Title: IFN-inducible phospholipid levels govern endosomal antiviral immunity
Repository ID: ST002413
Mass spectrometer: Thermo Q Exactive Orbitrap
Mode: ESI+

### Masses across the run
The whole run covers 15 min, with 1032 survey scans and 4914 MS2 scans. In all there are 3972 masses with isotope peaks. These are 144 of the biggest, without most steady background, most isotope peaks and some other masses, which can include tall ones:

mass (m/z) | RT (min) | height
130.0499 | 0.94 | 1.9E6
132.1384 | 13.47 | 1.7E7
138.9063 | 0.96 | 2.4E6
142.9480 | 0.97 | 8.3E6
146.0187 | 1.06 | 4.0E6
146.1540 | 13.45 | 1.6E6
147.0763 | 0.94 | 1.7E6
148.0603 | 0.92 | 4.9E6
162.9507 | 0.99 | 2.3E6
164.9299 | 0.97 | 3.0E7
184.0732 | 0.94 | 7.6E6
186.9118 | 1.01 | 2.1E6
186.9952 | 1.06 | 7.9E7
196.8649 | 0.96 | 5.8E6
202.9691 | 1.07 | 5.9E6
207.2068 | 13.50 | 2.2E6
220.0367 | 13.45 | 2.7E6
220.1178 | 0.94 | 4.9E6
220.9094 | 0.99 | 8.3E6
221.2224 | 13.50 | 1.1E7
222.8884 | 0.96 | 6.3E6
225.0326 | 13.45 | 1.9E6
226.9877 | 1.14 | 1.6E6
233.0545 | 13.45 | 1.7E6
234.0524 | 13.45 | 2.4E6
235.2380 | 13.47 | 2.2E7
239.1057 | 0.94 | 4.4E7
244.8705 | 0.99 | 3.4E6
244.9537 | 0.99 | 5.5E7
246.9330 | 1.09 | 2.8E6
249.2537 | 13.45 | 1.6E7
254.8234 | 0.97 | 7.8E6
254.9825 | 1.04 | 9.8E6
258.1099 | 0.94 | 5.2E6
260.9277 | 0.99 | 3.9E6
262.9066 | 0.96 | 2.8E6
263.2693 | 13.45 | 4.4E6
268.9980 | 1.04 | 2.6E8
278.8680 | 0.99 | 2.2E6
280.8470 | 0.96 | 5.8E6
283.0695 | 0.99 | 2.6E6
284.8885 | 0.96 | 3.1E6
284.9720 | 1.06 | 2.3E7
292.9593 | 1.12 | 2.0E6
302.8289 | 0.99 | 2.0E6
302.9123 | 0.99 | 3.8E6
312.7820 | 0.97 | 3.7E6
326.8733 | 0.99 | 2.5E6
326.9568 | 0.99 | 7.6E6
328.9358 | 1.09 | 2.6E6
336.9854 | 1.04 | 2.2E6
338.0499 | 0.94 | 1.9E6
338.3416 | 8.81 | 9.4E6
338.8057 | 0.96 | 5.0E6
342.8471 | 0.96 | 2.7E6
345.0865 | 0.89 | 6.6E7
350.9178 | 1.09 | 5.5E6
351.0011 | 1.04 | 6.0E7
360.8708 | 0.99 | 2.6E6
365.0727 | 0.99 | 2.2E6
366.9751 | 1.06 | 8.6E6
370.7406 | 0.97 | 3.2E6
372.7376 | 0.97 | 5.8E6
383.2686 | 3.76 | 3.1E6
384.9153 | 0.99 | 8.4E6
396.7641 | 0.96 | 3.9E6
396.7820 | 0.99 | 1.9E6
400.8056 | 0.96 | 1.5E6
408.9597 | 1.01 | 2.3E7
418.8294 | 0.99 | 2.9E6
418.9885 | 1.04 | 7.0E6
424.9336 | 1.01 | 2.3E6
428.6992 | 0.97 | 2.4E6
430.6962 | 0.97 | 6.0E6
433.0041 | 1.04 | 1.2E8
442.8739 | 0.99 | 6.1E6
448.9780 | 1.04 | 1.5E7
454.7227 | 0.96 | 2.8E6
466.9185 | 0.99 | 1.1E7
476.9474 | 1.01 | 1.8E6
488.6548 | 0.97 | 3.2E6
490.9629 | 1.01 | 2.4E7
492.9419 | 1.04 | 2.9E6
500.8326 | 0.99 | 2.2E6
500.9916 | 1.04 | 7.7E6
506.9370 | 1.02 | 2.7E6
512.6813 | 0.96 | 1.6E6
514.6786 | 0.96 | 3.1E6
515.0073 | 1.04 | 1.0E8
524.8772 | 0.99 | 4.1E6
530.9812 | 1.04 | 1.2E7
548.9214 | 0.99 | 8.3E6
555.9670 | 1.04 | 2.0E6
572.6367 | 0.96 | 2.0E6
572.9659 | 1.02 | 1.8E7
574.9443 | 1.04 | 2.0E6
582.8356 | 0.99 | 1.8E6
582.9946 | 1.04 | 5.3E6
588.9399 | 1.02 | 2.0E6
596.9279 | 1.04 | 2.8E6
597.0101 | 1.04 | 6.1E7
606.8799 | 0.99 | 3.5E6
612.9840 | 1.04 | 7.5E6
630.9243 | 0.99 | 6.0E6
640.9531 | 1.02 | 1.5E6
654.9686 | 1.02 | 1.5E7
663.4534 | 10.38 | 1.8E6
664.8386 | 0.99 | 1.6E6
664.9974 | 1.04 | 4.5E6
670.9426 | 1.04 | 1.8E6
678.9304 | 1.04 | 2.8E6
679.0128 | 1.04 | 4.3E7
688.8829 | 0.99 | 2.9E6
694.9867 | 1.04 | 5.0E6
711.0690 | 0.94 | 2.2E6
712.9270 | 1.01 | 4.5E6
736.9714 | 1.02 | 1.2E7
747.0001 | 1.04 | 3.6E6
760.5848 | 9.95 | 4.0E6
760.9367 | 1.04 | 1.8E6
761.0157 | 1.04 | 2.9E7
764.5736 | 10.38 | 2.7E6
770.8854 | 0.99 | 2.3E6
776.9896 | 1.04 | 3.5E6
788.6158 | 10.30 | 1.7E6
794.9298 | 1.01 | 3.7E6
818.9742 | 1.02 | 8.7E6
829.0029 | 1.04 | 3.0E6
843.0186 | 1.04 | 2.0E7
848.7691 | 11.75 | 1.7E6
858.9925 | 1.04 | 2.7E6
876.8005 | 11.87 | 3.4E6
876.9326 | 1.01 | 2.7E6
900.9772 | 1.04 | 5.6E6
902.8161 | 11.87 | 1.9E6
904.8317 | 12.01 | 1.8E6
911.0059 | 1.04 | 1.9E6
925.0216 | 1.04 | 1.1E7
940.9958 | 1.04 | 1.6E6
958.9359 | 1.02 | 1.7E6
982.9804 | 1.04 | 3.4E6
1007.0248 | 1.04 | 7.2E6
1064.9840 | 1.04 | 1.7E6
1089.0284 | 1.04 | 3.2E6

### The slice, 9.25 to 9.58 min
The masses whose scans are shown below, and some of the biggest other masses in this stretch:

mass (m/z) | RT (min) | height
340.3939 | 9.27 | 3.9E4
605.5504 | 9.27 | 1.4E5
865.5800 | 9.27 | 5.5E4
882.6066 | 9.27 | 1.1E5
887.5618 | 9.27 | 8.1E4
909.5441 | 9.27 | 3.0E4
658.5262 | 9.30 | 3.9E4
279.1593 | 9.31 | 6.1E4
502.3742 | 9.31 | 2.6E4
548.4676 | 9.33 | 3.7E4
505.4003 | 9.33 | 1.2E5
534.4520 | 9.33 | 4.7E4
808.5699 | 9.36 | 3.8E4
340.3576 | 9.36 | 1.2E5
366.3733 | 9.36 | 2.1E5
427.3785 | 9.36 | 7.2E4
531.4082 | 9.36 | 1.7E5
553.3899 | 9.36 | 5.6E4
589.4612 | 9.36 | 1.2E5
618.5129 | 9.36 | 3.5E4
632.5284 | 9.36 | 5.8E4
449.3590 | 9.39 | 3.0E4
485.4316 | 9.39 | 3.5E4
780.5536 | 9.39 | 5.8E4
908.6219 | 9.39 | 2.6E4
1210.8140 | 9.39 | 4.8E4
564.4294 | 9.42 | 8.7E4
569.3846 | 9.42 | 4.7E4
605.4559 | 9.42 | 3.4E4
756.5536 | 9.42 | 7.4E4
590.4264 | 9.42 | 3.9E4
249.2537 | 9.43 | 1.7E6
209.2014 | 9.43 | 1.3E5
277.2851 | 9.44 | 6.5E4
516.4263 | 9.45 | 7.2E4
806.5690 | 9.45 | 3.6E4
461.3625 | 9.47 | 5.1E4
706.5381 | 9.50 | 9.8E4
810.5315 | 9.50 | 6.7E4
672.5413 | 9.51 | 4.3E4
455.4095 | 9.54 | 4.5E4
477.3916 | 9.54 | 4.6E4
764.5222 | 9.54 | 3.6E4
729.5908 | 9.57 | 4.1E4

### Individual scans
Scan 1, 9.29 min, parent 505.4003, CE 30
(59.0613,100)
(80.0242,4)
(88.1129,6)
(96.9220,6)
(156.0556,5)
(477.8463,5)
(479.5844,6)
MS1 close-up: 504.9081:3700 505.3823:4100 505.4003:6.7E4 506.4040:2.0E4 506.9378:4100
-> Fragments with one fitting formula: 156.0556 C9H6N3+, 88.1129 C5H14N+.

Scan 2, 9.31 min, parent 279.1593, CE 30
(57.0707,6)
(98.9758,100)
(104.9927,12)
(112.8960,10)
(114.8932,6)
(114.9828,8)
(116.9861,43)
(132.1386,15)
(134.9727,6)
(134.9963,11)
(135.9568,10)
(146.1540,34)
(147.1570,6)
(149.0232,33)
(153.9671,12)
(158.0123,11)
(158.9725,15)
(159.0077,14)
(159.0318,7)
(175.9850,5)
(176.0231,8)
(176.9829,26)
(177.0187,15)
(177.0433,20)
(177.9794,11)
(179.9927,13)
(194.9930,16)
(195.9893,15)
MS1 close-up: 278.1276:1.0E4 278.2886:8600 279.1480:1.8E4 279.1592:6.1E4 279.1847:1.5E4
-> Ion formula C16H23O4+; adduct and structure open. Much of the strong signal is not assigned to this ion. The spectrum may be mixed.

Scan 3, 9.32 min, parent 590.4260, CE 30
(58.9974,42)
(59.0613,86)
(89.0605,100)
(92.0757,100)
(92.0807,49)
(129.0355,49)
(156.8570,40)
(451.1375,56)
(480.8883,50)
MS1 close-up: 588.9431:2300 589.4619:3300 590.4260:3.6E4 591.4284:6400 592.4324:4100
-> Tentative composition C31H60NO9+. A better scan would help confirm this. Much of the strong signal is not assigned to this ion.

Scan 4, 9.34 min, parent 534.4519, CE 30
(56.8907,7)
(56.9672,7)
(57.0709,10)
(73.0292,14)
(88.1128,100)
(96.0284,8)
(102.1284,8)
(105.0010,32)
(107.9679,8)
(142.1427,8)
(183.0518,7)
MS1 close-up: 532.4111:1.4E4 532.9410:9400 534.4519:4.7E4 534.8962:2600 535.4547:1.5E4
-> Fragments with one fitting formula: 102.1284 C6H16N+, 88.1128 C5H14N+, 73.0292 C3H5O2+.

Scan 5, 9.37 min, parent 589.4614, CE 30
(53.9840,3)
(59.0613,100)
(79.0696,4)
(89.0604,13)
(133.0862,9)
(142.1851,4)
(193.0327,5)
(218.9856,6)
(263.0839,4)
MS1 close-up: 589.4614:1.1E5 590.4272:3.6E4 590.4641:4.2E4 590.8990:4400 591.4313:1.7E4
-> Fragments with one fitting formula: 133.0862 C6H13O3+, 89.0604 C4H9O2+.

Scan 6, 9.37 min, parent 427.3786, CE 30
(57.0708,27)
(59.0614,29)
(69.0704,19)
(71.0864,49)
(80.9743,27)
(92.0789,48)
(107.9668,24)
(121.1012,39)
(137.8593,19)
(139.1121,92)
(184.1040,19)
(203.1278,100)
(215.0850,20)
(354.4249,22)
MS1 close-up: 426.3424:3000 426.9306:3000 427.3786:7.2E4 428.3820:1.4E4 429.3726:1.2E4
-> C26H51O4+; most likely C26H50O4 as [M+H]+. No structure assigned. (p = 0.91). Class: Fatty Acyls.
Peaks:
203.1278: C10H19O4+
139.1121: C9H15O+
121.1012: C9H13+
71.0864: C5H11+
69.0704: C5H9+
57.0708: C4H9+

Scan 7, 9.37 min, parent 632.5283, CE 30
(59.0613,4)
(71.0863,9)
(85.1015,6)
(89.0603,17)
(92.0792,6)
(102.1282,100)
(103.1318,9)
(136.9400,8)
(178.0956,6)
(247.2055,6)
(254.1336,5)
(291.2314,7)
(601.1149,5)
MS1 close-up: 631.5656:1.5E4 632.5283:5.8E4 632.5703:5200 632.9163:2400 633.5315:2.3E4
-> Fragments with one fitting formula: 102.1282 C6H16N+, 89.0603 C4H9O2+, 85.1015 C6H13+, 71.0863 C5H11+.

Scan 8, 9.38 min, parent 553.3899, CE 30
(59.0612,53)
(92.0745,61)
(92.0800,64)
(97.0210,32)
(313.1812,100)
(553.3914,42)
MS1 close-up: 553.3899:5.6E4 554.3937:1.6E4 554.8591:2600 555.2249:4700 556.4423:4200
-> Ion formula C30H58NaO5S+; adduct and structure open. Another ion of the same compound would help confirm this. Much of the strong signal is not assigned to this ion.

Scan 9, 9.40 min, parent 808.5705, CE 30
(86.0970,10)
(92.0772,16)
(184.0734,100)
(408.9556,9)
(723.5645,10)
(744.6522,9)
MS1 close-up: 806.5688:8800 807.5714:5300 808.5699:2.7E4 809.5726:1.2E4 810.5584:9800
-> C42H83NO11P+; most likely C42H82NO11P as [M+H]+. No structure assigned. (p = 0.71). Class: Glycerophospholipids.
Possible structures (probability):
CCCCCCCCCCCCCCCC(=O)OCC(COP(=O)([O-])OCC[N+](C)(C)C)OC(=O)CCCCCCCC1OOC(CCCCCCCC)O1 as [M+H]+, p=0.41
CCCCCCCCCCCCCCCC(=O)OCC(COP(=O)(O)OCC[N+](C)(C)C)OC(=O)CCCCCCCC1OOOC1CCCCCCCC as [M]+, p=0.07
other, p=0.52
Peaks:
184.0734: C5H15NO4P+
86.0970: C5H12N+

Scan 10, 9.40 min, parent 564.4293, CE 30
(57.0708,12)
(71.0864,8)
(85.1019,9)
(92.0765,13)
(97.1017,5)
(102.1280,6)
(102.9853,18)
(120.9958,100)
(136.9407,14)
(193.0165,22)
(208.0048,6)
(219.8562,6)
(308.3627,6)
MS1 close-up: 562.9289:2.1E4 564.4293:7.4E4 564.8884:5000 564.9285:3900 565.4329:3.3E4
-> C30H62NO6S+; most likely C30H58O6S as [M+NH4]+. No structure assigned. (p = 0.70).
Possible structures for C30H58O6S [M+NH4]+ (probability):
Propanoic acid, 3,3'-sulfonylbis-, didodecyl ester, CCCCCCCCCCCCOC(=O)CCS(=O)(=O)CCC(=O)OCCCCCCCCCCCC, p=0.11
CCCCCCCCCCC(C)OC(=O)CCS(=O)(=O)CCC(=O)OC(C)CCCCCCCCCC (in silico), p=0.09
other, p=0.80
Peaks:
120.9958: C3H5O3S+
102.9853: C3H3O2S+
97.1017: C7H13+
85.1019: C6H13+
71.0864: C5H11+
57.0708: C4H9+

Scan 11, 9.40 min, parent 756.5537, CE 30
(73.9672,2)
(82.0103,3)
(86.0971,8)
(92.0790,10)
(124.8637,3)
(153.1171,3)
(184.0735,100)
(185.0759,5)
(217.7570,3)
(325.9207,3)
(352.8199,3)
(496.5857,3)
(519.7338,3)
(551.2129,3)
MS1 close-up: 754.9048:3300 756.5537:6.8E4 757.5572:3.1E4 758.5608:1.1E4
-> [M+H]+ of PC 34:3, C42H78NO8P (rule-based lipid annotation).
Peaks:
184.0735: C5H15NO4P+
86.0971: C5H12N+

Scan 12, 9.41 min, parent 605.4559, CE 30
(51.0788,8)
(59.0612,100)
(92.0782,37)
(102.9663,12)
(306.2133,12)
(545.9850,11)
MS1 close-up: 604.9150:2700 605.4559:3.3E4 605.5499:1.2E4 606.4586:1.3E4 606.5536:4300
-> Tentative composition C32H65N2O6S+. Another ion of the same compound would help confirm this. (p = 0.63).
Peaks:
306.2133: C18H30N2S+•
59.0612: C2H7N2+

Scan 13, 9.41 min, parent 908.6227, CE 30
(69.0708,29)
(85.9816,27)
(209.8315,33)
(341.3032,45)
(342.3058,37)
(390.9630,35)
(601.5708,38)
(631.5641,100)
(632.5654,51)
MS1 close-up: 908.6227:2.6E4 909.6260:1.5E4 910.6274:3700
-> [M+NH4]+ of PI 38:2, C47H87O13P (rule-based lipid annotation).
Peaks:
69.0708: C5H9+

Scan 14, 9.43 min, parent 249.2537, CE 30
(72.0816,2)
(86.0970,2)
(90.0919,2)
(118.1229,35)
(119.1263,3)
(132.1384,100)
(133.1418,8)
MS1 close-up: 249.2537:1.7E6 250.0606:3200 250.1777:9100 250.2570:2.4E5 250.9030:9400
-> Fragments with one fitting formula: 132.1384 C7H18NO+, 118.1229 C6H16NO+.

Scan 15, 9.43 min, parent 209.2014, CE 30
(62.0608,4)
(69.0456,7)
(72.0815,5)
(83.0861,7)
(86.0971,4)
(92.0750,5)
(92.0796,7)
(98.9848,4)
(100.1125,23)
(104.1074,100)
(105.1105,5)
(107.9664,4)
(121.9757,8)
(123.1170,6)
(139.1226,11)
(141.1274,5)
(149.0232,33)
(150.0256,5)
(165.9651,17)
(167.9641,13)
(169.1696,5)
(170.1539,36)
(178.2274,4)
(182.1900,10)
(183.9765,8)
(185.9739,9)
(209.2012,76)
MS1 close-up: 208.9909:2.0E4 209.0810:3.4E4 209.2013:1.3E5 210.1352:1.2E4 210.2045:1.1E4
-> Tentative composition C13H25N2+. This spectrum alone may not be enough to confirm it. Much of the strong signal is not assigned to this ion.

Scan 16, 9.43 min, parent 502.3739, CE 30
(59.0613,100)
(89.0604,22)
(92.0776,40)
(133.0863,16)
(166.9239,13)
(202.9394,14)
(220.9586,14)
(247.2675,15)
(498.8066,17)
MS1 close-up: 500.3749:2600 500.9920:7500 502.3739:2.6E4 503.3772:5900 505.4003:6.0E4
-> Tentative composition C27H52NO7+. This spectrum alone may not be enough to confirm it. Much of the strong signal is not assigned to this ion.

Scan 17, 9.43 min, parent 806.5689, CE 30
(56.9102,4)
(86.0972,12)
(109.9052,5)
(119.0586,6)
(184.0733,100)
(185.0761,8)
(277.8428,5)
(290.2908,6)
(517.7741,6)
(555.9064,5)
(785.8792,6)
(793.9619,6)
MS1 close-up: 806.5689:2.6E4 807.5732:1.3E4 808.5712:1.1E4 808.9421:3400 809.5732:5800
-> Level 3: PC 38:6 | C46H80NO8P | [M+H]+.
Peaks:
184.0733: C5H15NO4P+
86.0972: C5H12N+

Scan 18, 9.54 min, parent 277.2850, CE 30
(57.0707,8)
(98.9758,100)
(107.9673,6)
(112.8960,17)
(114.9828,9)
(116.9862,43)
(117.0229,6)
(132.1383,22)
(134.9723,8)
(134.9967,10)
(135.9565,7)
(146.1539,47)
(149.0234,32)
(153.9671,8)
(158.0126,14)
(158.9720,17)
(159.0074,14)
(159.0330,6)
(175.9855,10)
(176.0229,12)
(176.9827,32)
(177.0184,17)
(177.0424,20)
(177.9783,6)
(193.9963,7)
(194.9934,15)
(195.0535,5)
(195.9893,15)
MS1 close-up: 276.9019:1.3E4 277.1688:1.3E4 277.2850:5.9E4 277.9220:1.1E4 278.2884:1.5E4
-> Fragments with one fitting formula: 146.1539 C8H20NO+, 132.1383 C7H18NO+.

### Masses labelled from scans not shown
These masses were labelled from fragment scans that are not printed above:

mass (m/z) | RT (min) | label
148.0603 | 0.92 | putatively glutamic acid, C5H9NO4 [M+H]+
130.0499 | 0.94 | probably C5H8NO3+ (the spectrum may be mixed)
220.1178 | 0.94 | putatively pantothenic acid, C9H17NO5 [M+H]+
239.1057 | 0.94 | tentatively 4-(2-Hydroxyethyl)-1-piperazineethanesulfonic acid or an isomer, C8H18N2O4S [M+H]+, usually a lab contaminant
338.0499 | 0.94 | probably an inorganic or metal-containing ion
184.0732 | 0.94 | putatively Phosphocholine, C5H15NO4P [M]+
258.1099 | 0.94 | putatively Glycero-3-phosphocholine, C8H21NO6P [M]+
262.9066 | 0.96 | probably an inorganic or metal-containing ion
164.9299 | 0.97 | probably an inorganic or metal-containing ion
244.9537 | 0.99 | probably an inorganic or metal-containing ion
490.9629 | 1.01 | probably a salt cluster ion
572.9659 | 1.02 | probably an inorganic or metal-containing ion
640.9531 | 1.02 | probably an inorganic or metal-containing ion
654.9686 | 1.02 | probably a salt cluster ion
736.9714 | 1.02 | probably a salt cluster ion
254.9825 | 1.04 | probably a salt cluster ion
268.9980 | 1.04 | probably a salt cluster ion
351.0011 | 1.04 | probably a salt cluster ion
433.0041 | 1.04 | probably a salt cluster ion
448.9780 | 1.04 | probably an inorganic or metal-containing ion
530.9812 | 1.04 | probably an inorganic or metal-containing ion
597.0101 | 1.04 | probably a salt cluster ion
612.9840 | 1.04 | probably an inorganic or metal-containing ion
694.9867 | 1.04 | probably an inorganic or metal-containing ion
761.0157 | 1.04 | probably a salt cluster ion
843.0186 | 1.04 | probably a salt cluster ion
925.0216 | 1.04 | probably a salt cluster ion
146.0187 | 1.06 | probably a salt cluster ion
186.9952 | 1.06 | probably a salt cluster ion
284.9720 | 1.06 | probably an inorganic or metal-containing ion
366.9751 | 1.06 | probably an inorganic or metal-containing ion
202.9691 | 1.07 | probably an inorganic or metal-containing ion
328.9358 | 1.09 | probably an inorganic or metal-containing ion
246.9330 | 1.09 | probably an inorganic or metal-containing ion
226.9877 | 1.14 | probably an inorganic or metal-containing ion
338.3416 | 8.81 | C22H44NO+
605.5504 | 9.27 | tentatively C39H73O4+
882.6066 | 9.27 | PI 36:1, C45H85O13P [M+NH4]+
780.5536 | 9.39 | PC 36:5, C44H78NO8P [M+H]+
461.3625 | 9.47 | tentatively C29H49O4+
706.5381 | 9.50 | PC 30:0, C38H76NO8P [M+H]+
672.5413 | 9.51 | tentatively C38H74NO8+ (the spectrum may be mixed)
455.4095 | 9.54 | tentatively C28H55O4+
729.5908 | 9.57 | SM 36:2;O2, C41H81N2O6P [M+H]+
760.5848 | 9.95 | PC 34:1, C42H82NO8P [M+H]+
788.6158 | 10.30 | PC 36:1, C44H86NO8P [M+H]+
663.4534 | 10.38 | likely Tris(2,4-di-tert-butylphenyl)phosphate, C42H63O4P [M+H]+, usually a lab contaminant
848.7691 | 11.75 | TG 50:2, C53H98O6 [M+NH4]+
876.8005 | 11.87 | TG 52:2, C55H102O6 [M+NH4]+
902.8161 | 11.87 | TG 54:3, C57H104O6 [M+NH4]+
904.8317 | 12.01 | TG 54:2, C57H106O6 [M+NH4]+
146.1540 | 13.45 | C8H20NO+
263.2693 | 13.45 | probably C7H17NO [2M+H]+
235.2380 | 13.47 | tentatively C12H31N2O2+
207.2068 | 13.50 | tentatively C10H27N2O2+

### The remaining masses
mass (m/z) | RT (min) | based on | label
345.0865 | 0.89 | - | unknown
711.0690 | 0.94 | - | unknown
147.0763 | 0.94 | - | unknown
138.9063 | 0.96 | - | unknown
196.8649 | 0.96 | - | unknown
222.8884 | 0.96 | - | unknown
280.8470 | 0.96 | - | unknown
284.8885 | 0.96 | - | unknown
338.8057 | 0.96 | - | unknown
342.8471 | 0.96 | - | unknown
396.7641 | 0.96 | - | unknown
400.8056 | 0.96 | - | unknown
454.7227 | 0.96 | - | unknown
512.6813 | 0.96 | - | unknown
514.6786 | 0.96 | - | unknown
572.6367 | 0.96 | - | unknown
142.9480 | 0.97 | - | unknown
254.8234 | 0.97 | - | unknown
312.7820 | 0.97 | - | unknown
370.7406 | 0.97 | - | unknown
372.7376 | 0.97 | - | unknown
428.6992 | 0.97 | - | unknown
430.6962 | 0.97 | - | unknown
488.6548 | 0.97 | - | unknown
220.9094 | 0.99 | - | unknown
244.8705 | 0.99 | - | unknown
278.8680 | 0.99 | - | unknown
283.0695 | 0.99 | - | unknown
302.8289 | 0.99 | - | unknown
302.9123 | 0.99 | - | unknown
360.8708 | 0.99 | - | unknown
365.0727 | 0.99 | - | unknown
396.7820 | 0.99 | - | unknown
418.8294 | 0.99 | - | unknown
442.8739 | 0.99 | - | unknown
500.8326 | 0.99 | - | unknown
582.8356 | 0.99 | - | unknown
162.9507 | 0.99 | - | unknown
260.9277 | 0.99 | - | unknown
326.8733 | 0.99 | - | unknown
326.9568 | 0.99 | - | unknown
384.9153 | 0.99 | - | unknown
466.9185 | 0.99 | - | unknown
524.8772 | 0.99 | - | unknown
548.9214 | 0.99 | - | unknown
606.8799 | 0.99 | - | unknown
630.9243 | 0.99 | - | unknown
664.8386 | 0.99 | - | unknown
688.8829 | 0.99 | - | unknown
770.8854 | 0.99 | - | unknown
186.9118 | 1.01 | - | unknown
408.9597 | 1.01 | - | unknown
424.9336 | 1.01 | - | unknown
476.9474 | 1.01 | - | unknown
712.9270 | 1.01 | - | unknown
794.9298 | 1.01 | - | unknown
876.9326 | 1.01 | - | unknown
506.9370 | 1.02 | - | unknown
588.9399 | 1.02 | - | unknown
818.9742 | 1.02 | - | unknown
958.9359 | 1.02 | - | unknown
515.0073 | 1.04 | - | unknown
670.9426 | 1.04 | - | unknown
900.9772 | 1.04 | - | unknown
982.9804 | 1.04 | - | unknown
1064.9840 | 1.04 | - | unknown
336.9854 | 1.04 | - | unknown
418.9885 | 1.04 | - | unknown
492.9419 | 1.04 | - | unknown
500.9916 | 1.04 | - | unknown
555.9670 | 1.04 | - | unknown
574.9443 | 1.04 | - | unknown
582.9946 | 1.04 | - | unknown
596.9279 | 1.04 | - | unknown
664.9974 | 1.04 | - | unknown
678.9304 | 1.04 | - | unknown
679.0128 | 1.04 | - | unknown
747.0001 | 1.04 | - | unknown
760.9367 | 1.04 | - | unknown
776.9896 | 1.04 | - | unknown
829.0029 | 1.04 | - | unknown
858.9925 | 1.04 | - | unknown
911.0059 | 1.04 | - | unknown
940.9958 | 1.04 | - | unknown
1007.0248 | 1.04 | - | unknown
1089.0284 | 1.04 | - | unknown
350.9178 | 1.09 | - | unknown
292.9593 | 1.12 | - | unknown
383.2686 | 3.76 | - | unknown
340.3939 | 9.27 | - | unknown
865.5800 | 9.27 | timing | probably [M+H]+ of the molecule that gives 882.6066 (PI 36:1)
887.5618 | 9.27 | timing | probably [M+Na]+ of the molecule that gives 882.6066 (PI 36:1)
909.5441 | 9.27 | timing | probably [M+2Na-H]+ of the molecule that gives 882.6066 (PI 36:1)
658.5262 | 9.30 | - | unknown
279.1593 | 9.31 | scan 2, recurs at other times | probably C16H23O4+ (the spectrum may be mixed) (perhaps background, or a peak's tail)
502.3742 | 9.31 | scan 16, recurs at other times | tentatively C27H52NO7+ (the spectrum may be mixed) (perhaps background, or a peak's tail)
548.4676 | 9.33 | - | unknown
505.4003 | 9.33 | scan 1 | unknown
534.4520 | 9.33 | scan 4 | unknown
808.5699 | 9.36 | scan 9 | probably C42H82NO11P [M+H]+
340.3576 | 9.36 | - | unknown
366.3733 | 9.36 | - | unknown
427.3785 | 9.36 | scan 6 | probably C26H50O4 [M+H]+
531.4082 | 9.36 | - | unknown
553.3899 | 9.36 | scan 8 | probably C30H58NaO5S+ (the spectrum may be mixed)
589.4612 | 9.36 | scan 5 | unknown
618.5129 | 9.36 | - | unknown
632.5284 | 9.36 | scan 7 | unknown
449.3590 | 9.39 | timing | probably [M+Na]+ of the molecule that gives 427.3785 (C26H50O4)
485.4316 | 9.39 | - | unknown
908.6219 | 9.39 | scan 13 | PI 38:2, C47H87O13P [M+NH4]+
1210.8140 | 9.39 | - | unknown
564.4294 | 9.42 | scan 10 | probably C30H58O6S [M+NH4]+
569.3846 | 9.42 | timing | probably [M+Na]+ of the molecule that gives 564.4294 (C30H58O6S)
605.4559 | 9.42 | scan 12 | tentatively C32H65N2O6S+
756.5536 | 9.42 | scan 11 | PC 34:3, C42H78NO8P [M+H]+
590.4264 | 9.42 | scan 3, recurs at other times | tentatively C31H60NO9+ (the spectrum may be mixed) (perhaps background, or a peak's tail)
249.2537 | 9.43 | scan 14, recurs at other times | unknown (perhaps background, or a peak's tail)
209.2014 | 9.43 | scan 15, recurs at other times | tentatively C13H25N2+ (the spectrum may be mixed) (perhaps background, or a peak's tail)
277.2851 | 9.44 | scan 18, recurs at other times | unknown (perhaps background, or a peak's tail)
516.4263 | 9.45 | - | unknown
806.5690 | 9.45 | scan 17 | PC 38:6, C46H80NO8P [M+H]+
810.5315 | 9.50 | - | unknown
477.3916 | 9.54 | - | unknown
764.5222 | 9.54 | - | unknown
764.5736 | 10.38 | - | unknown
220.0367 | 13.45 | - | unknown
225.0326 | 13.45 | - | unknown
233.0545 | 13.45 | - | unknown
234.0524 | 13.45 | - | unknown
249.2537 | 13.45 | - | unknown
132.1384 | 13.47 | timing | probably [M+H]+ of the molecule that gives 263.2693 (C7H17NO)
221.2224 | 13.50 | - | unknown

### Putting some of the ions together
- At 9.27 min, 4 masses probably come from one molecule, PI 36:1 (C45H85O13P): 882.6066 [M+NH4]+, 865.5800 [M+H]+, 887.5618 [M+Na]+ and 909.5441 [M+2Na-H]+.
- At 9.36 min, 2 masses probably come from one molecule, C26H50O4: 427.3785 [M+H]+ and 449.3590 [M+Na]+.
- At 9.42 min, 2 masses probably come from one molecule, C30H58O6S: 564.4294 [M+NH4]+ and 569.3846 [M+Na]+.
- At 13.45 min, 2 masses probably come from one molecule, C7H17NO: 263.2693 [2M+H]+ and 132.1384 [M+H]+.